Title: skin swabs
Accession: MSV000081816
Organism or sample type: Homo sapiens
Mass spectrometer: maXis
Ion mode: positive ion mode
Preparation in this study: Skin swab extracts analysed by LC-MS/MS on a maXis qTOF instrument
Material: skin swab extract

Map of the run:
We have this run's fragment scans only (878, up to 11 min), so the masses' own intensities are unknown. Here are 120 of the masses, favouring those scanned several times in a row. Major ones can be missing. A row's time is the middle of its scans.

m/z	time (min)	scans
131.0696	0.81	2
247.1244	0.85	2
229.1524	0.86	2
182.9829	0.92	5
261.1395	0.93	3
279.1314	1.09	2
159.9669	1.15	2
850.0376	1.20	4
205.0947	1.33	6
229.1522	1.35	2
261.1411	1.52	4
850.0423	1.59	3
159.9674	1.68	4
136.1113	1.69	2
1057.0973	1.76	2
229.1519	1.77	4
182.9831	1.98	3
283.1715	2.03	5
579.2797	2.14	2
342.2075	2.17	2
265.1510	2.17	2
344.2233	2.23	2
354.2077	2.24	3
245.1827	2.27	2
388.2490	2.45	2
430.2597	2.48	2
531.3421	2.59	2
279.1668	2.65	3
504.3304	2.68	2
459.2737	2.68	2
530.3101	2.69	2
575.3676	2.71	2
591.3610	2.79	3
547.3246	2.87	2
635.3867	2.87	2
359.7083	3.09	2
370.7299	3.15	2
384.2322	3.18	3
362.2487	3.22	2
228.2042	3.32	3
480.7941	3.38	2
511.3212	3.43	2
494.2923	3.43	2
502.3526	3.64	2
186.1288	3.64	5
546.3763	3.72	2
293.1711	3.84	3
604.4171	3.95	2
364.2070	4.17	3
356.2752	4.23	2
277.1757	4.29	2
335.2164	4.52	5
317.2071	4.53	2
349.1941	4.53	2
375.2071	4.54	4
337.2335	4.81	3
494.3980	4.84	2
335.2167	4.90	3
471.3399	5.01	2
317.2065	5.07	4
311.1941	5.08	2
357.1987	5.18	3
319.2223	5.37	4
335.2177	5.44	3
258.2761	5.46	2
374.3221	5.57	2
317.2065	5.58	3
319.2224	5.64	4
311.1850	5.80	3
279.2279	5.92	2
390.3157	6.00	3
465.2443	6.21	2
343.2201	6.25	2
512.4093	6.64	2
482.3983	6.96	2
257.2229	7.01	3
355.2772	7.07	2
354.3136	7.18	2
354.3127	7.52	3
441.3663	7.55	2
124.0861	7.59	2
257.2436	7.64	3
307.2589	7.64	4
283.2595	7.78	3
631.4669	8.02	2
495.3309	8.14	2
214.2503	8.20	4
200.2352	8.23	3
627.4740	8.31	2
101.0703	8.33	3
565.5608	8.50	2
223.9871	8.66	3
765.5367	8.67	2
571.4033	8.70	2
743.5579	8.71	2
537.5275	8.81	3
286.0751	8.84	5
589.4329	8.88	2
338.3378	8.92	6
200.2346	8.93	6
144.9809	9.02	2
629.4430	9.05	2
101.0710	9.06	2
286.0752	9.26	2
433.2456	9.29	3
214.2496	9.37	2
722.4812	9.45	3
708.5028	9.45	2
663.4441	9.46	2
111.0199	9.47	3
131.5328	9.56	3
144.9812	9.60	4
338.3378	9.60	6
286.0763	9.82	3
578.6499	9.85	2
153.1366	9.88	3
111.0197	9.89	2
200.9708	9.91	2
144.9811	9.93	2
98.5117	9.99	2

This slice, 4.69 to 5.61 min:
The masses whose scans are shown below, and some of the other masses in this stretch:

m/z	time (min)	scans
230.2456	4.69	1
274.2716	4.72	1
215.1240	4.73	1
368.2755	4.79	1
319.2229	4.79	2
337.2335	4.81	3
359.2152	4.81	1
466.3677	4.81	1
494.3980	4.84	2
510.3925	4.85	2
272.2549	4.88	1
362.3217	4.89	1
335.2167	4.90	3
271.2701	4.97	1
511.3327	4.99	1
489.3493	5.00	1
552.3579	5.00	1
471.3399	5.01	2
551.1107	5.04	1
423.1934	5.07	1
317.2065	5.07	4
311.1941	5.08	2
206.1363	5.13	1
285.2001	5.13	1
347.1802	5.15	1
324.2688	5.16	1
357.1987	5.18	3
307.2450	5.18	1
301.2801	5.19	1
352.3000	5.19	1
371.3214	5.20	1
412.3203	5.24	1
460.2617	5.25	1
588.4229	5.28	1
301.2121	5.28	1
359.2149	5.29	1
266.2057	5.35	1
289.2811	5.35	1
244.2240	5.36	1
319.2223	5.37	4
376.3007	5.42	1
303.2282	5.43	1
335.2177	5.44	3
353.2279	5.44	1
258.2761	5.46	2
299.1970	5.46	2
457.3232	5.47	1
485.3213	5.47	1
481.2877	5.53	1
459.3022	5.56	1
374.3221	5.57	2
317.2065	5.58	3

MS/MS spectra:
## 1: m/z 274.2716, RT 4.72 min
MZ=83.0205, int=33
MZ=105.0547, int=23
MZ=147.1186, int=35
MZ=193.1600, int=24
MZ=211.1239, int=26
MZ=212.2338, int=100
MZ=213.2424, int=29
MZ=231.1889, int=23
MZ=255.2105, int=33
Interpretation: Best ion formula, uncertain: C16H36NO2+. A better scan would help confirm this.

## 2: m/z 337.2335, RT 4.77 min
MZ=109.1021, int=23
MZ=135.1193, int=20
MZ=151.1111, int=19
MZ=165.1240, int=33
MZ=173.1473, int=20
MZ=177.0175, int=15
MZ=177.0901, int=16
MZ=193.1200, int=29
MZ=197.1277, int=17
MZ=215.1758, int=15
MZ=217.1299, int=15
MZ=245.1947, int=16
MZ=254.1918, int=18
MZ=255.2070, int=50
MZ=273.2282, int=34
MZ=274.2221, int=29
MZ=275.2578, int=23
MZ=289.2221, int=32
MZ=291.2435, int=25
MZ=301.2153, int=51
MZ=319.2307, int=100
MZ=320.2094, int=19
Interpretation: The ion is C20H33O4+. A better scan would help confirm this. Some main peaks are unassigned, so the spectrum may be mixed.

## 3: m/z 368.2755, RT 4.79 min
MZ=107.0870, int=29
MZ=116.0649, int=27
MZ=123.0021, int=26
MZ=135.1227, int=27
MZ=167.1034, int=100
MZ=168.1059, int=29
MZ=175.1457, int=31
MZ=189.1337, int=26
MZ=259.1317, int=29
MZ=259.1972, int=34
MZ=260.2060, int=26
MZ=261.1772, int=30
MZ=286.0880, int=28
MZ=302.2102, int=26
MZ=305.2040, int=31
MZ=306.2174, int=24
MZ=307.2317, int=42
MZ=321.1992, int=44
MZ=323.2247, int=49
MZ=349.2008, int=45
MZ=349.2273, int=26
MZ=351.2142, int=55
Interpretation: Best ion formula, uncertain: C21H38NO4+. A better scan would help confirm this. Some main peaks are unassigned, so the spectrum may be mixed.

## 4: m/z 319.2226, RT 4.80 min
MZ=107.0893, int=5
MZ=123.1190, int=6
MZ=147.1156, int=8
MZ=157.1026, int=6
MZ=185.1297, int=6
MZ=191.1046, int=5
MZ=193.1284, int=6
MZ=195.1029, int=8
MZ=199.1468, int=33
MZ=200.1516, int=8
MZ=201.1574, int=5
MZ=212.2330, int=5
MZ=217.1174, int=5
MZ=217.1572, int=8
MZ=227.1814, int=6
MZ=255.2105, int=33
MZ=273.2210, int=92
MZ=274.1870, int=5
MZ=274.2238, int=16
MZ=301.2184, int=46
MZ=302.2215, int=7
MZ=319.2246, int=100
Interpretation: Best ion formula, uncertain: C20H31O3+. Confidence 0.80.
Annotated peaks:
- 319.2246 = C20H31O3+ precursor
- 301.2184 = C20H29O2+ (loss of H2O)
- 273.2210 = C19H29O+ (loss of CH2O2)
- 255.2105 = C19H27+ (loss of CH2O2 + H2O)
- 227.1814 = C17H23+ (loss of C3H8O3)
- 217.1572 = C15H21O+
- 199.1468 = C15H19+
- 195.1029 = C11H15O3+
- 191.1046 = C12H15O2+
- 157.1026 = C12H13+
- 147.1156 = C11H15+

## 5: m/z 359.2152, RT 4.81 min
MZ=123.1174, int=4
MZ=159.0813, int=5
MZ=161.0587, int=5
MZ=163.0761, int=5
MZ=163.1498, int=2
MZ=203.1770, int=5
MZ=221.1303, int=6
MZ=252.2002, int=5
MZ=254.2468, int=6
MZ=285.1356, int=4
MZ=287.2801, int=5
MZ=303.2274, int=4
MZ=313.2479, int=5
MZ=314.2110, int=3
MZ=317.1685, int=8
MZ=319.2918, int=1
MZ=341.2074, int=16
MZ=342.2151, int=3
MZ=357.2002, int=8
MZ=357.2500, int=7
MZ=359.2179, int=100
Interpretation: Best ion formula, uncertain: C20H32NaO4+. A better scan would help confirm this. Confidence 0.74.
Annotated peaks:
- 359.2179 = C20H32NaO4+ precursor
- 341.2074 = C20H30NaO3+ (loss of H2O)
- 317.1685 = C17H26NaO4+ (loss of C3H6)
- 303.2274 = C18H32NaO2+ (loss of C2O2)
- 221.1303 = C17H17+
- 163.1498 = C12H19+
- 163.0761 = C10H11O2+
- 159.0813 = C11H11O+
- 123.1174 = C9H15+

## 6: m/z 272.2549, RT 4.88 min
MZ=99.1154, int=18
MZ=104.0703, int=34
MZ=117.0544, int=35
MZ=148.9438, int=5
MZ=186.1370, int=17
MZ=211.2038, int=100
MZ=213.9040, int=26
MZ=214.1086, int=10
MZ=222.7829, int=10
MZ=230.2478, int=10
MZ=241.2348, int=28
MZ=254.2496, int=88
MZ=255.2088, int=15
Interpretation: Best ion formula, uncertain: C16H34NO2+. A better scan would help confirm this. Confidence 0.84.
Possible structures (probability):
- 0.13 Dodecyl methacrylate, C=C(C)C(=O)OCCCCCCCCCCCC as [M+NH4]+
- 0.03 2-(Dodecyldimethylammonio)acetate, CCCCCCCCCCCC[N+](C)(C)CC(=O)[O-] as [M+H]+
- 0.84 none of these
Annotated peaks:
- 254.2496 = C16H32NO+ (loss of H2O)
- 230.2478 = C14H32NO+ (loss of C2H2O)
- 211.2038 = C14H27O+ (loss of C2H7NO)
- 104.0703 = C4H10NO2+
- 99.1154 = C7H15+

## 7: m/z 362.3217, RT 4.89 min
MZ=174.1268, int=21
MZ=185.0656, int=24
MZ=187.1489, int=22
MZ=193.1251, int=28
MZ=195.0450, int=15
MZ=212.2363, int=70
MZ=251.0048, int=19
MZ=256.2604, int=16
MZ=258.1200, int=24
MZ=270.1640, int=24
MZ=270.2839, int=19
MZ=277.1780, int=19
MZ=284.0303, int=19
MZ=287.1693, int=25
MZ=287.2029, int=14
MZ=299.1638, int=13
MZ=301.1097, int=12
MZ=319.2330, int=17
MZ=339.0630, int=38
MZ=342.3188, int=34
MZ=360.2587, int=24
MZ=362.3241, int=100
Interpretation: Best ion formula, uncertain: C20H44NO4+. A better scan would help confirm this. Some main peaks are unassigned, so the spectrum may be mixed.

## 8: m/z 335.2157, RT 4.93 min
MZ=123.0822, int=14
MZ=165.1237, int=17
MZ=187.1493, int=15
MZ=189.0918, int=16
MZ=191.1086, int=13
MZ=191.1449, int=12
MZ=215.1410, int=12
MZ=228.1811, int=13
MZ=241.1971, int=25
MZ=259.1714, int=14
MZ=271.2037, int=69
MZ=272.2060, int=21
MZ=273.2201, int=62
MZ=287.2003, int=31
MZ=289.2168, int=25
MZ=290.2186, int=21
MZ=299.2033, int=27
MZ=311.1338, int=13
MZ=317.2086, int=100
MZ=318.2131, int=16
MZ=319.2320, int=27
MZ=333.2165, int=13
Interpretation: Best ion formula, uncertain: C15H31N2O6+. This spectrum alone may not be enough to confirm it. Confidence 0.75.
Possible structures for C15H30N2O6 [M+H]+ (probability):
- 0.47 CC(C)(CO)C(O)C(=O)NCCCNC(=O)C(O)C(C)(C)CO
- 0.04 CC(C)(CO)CC(=O)NCC(O)CNC(=O)C(O)C(C)(C)CO
- 0.49 none of these
Annotated peaks:
- 317.2086 = C15H29N2O5+ (loss of H2O)
- 273.2201 = C14H29N2O3+ (loss of CH2O3)
- 271.2037 = C14H27N2O3+ (loss of CH2O2 + H2O)
- 215.1410 = C10H19N2O3+
- 191.1449 = C13H19O+
- 191.1086 = C12H15O2+
- 189.0918 = C12H13O2+
- 187.1493 = C14H19+
- 165.1237 = C6H17N2O3+
- 123.0822 = C8H11O+

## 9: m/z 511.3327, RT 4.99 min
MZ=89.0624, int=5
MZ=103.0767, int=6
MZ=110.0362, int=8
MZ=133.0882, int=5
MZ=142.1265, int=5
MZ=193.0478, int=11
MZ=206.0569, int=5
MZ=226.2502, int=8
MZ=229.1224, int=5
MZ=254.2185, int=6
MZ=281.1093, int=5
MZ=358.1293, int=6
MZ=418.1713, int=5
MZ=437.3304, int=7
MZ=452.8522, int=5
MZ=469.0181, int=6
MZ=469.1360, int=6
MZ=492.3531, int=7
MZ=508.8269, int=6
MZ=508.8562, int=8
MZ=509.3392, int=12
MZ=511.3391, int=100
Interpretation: Best ion formula, uncertain: C30H48NaO5+. Another ion of the same compound would help confirm this.

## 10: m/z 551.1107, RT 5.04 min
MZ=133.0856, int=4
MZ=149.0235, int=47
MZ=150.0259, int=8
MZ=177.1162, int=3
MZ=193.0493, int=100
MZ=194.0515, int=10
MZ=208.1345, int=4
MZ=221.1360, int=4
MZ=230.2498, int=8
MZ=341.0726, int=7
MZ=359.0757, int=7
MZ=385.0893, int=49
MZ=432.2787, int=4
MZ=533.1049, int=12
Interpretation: [M+H]+ of C28H22O12; best candidate, uncertain: O=C(O)c1ccc(C(=O)OCCOC(=O)c2ccc(C(=O)OCCOC(=O)c3ccc(C(=O)O)cc3)cc2)cc1. A better scan would help confirm this. Confidence 0.58.
Possible structures for C28H22O12 [M+H]+ (probability):
- 0.58 O=C(O)c1ccc(C(=O)OCCOC(=O)c2ccc(C(=O)OCCOC(=O)c3ccc(C(=O)O)cc3)cc2)cc1
- 0.42 none of these
Annotated peaks:
- 533.1049 = C28H21O11+ (loss of H2O)
- 359.0757 = C18H15O8+
- 193.0493 = C10H9O4+
- 149.0235 = C8H5O3+

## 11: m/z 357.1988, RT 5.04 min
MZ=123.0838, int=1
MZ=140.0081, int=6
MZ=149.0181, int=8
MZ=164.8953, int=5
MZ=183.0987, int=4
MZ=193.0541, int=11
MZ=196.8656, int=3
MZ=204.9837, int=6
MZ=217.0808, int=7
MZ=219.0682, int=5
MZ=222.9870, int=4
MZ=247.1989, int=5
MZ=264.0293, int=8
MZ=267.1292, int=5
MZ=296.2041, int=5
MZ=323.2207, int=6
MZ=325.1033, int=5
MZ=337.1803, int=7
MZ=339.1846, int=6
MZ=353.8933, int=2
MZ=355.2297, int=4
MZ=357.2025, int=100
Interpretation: Best ion formula, uncertain: C20H30NaO4+. A better scan would help confirm this.

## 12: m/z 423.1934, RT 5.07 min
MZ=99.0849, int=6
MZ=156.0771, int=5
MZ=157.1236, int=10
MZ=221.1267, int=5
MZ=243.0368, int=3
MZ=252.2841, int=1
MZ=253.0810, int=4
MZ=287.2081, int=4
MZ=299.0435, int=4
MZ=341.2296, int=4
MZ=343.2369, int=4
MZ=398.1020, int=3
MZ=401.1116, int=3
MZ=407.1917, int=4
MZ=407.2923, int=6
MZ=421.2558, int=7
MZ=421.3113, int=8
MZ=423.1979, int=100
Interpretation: Best ion formula, uncertain: C20H32NaO8+. Another ion of the same compound would help confirm this.

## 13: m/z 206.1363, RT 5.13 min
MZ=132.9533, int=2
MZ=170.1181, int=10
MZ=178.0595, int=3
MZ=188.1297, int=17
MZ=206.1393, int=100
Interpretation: [M+H]+ of C9H19NO4; best candidate, uncertain: Dexpanthenol, CC(C)(CO)C(O)C(=O)NCCCO. A better scan would help confirm this. Confidence 0.58.
Possible structures for C9H19NO4 [M+H]+ (probability):
- 0.58 Dexpanthenol, CC(C)(CO)C(O)C(=O)NCCCO
- 0.05 CC(O)CNC(=O)C(O)C(C)(C)CO (in silico)
- 0.37 none of these
Annotated peaks:
- 206.1393 = C9H20NO4+ precursor
- 188.1297 = C9H18NO3+ (loss of H2O)
- 170.1181 = C9H16NO2+ (loss of 2 H2O)

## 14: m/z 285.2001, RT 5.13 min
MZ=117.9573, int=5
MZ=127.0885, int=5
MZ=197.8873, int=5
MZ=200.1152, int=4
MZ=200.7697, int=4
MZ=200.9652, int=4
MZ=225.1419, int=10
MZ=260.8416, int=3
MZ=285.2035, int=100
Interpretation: The ion is C14H30NaO4+. Another ion of the same compound would help confirm this.

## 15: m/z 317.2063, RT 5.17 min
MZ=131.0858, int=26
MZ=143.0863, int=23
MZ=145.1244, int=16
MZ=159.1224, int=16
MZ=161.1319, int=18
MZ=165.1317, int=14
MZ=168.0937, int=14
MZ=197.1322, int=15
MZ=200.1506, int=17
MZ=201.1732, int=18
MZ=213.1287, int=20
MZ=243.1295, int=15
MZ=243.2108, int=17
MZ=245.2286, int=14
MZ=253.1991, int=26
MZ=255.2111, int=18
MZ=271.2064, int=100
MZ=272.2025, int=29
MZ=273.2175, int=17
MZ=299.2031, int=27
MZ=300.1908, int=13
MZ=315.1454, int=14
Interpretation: Precursor loses CO2 to 273.2175.

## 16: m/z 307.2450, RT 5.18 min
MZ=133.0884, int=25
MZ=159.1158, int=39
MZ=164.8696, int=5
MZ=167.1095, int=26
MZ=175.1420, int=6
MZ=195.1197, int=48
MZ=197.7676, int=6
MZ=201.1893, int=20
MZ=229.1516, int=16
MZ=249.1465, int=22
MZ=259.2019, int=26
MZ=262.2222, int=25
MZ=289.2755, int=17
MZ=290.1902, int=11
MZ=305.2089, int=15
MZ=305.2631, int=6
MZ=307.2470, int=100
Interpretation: Best ion formula, uncertain: C16H35O5+. A better scan would help confirm this. Some main peaks are unassigned, so the spectrum may be mixed.

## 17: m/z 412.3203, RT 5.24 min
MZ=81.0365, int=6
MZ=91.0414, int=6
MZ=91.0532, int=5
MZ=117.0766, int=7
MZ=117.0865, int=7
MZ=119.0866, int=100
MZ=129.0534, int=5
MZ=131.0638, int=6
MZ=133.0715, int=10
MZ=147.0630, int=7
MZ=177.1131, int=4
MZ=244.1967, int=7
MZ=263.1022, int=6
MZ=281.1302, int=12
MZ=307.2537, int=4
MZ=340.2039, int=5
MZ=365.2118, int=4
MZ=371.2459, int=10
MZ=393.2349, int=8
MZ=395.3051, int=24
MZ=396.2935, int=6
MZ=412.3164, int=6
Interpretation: Best ion formula, uncertain: C27H42NO2+. Confidence 0.77.
Annotated peaks:
- 412.3164 = C27H42NO2+ precursor
- 396.2935 = C26H38NO2+ (loss of CH4)
- 119.0866 = C9H11+
- 91.0532 = C7H7+

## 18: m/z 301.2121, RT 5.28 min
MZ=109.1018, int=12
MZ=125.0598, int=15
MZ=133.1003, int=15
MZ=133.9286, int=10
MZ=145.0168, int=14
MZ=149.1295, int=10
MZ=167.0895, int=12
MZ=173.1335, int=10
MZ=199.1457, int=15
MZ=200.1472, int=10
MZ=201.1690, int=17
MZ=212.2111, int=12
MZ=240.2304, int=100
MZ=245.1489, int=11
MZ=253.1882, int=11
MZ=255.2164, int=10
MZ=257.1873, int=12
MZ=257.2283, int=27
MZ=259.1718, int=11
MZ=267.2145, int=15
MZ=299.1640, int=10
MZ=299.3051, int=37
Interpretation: The ion is C20H29O2+. A better scan would help confirm this. Some main peaks are unassigned, so the spectrum may be mixed.

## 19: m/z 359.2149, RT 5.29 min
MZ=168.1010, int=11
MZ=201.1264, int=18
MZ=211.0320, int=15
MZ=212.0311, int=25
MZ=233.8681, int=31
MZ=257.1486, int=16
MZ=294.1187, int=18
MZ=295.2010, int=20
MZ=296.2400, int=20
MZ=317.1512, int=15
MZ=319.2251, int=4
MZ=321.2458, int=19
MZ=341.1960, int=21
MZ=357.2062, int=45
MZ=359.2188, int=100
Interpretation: Best ion formula, uncertain: C20H32NaO4+. A better scan would help confirm this.

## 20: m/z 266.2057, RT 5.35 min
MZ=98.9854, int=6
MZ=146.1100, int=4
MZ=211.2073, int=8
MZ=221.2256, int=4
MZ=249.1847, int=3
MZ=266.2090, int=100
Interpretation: Best ion formula, uncertain: C14H29NNaO2+. Another ion of the same compound would help confirm this.

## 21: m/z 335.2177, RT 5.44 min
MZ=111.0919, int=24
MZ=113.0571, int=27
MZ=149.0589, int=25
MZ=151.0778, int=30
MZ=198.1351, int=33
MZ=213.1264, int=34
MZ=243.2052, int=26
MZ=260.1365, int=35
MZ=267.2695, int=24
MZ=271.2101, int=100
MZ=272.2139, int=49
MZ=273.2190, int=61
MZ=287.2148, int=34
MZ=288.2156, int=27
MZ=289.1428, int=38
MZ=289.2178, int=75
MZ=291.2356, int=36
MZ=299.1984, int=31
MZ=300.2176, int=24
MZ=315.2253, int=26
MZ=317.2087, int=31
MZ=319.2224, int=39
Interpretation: The ion is C20H31O4+. A better scan would help confirm this. Some main peaks are unassigned, so the spectrum may be mixed.

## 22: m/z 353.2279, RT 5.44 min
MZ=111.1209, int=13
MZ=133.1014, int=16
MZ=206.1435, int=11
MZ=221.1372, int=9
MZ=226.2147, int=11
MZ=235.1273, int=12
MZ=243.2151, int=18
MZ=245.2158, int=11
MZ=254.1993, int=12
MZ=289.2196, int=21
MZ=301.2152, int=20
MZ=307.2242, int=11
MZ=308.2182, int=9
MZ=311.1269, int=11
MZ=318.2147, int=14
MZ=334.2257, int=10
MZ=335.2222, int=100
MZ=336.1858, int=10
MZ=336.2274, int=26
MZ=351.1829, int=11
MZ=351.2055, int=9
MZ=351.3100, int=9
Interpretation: Best ion formula, uncertain: C20H33O5+. A better scan would help confirm this.

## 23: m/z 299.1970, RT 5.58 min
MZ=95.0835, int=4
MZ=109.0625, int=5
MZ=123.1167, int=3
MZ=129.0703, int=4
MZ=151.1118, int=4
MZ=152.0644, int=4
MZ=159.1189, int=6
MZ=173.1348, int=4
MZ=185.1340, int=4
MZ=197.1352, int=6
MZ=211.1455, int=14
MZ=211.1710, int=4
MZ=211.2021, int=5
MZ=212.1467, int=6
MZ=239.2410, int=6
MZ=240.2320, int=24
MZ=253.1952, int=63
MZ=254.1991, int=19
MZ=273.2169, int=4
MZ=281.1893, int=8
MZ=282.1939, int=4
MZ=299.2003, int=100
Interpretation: The ion is C20H27O2+. A better scan would help confirm this. Confidence 0.96.
Annotated peaks:
- 299.2003 = C20H27O2+ precursor
- 281.1893 = C20H25O+ (loss of H2O)
- 253.1952 = C19H25+ (loss of CH2O2)
- 211.1710 = C13H23O2+ (loss of C7H4)
- 211.1455 = C16H19+ (loss of C4H8O2)
- 185.1340 = C14H17+
- 151.1118 = C10H15O+
- 129.0703 = C10H9+
- 123.1167 = C9H15+
- 95.0835 = C7H11+

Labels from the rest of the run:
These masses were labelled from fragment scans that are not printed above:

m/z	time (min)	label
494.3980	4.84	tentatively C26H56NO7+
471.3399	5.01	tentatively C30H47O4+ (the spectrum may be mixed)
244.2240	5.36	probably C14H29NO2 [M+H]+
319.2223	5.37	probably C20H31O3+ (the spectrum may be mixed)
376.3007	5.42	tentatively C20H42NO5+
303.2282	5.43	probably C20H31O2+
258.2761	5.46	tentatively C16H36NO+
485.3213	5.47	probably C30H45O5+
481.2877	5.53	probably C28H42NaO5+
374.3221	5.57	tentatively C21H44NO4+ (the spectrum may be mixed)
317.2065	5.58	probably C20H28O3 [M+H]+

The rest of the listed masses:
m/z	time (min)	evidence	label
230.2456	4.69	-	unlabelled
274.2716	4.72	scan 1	tentatively C16H36NO2+
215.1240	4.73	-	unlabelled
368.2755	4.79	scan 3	tentatively C21H38NO4+ (the spectrum may be mixed)
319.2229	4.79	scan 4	tentatively C20H31O3+
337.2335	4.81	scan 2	probably C20H33O4+ (the spectrum may be mixed)
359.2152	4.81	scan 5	tentatively C20H32NaO4+
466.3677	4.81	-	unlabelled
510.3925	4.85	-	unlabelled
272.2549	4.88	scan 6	tentatively C16H34NO2+
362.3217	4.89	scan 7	tentatively C20H44NO4+ (the spectrum may be mixed)
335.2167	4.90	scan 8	tentatively C15H31N2O6+
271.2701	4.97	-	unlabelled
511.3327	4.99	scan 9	tentatively C30H48NaO5+
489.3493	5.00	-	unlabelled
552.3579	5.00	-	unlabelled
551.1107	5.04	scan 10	tentatively O=C(O)c1ccc(C(=O)OCCOC(=O)c2ccc(C(=O)OCCOC(=O)c3ccc(C(=O)O)cc3)cc2)cc1, C28H22O12 [M+H]+, usually a lab contaminant
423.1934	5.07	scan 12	tentatively C20H32NaO8+
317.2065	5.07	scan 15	unlabelled
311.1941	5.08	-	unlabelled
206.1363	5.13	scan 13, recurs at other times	tentatively Dexpanthenol, C9H19NO4 [M+H]+ (perhaps background, or a peak's tail)
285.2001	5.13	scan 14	probably C14H30NaO4+
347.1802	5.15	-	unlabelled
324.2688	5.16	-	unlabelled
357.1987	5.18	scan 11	tentatively C20H30NaO4+
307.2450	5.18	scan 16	tentatively C16H35O5+ (the spectrum may be mixed)
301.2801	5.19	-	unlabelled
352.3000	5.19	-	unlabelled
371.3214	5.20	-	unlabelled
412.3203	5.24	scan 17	tentatively C27H42NO2+
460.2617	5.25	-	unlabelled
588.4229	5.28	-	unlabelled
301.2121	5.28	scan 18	probably C20H29O2+ (the spectrum may be mixed)
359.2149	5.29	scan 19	tentatively C20H32NaO4+
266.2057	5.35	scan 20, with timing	probably [M+Na]+ of the molecule that gives 244.2240 (C14H29NO2)
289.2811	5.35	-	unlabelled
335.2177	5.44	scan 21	probably C20H31O4+ (the spectrum may be mixed)
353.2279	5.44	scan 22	tentatively C20H33O5+
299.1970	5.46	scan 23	probably C20H27O2+
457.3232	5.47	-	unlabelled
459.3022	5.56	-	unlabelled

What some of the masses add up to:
- At 5.36 min, 2 masses probably come from one molecule, C14H29NO2: 244.2240 [M+H]+ and 266.2057 [M+Na]+.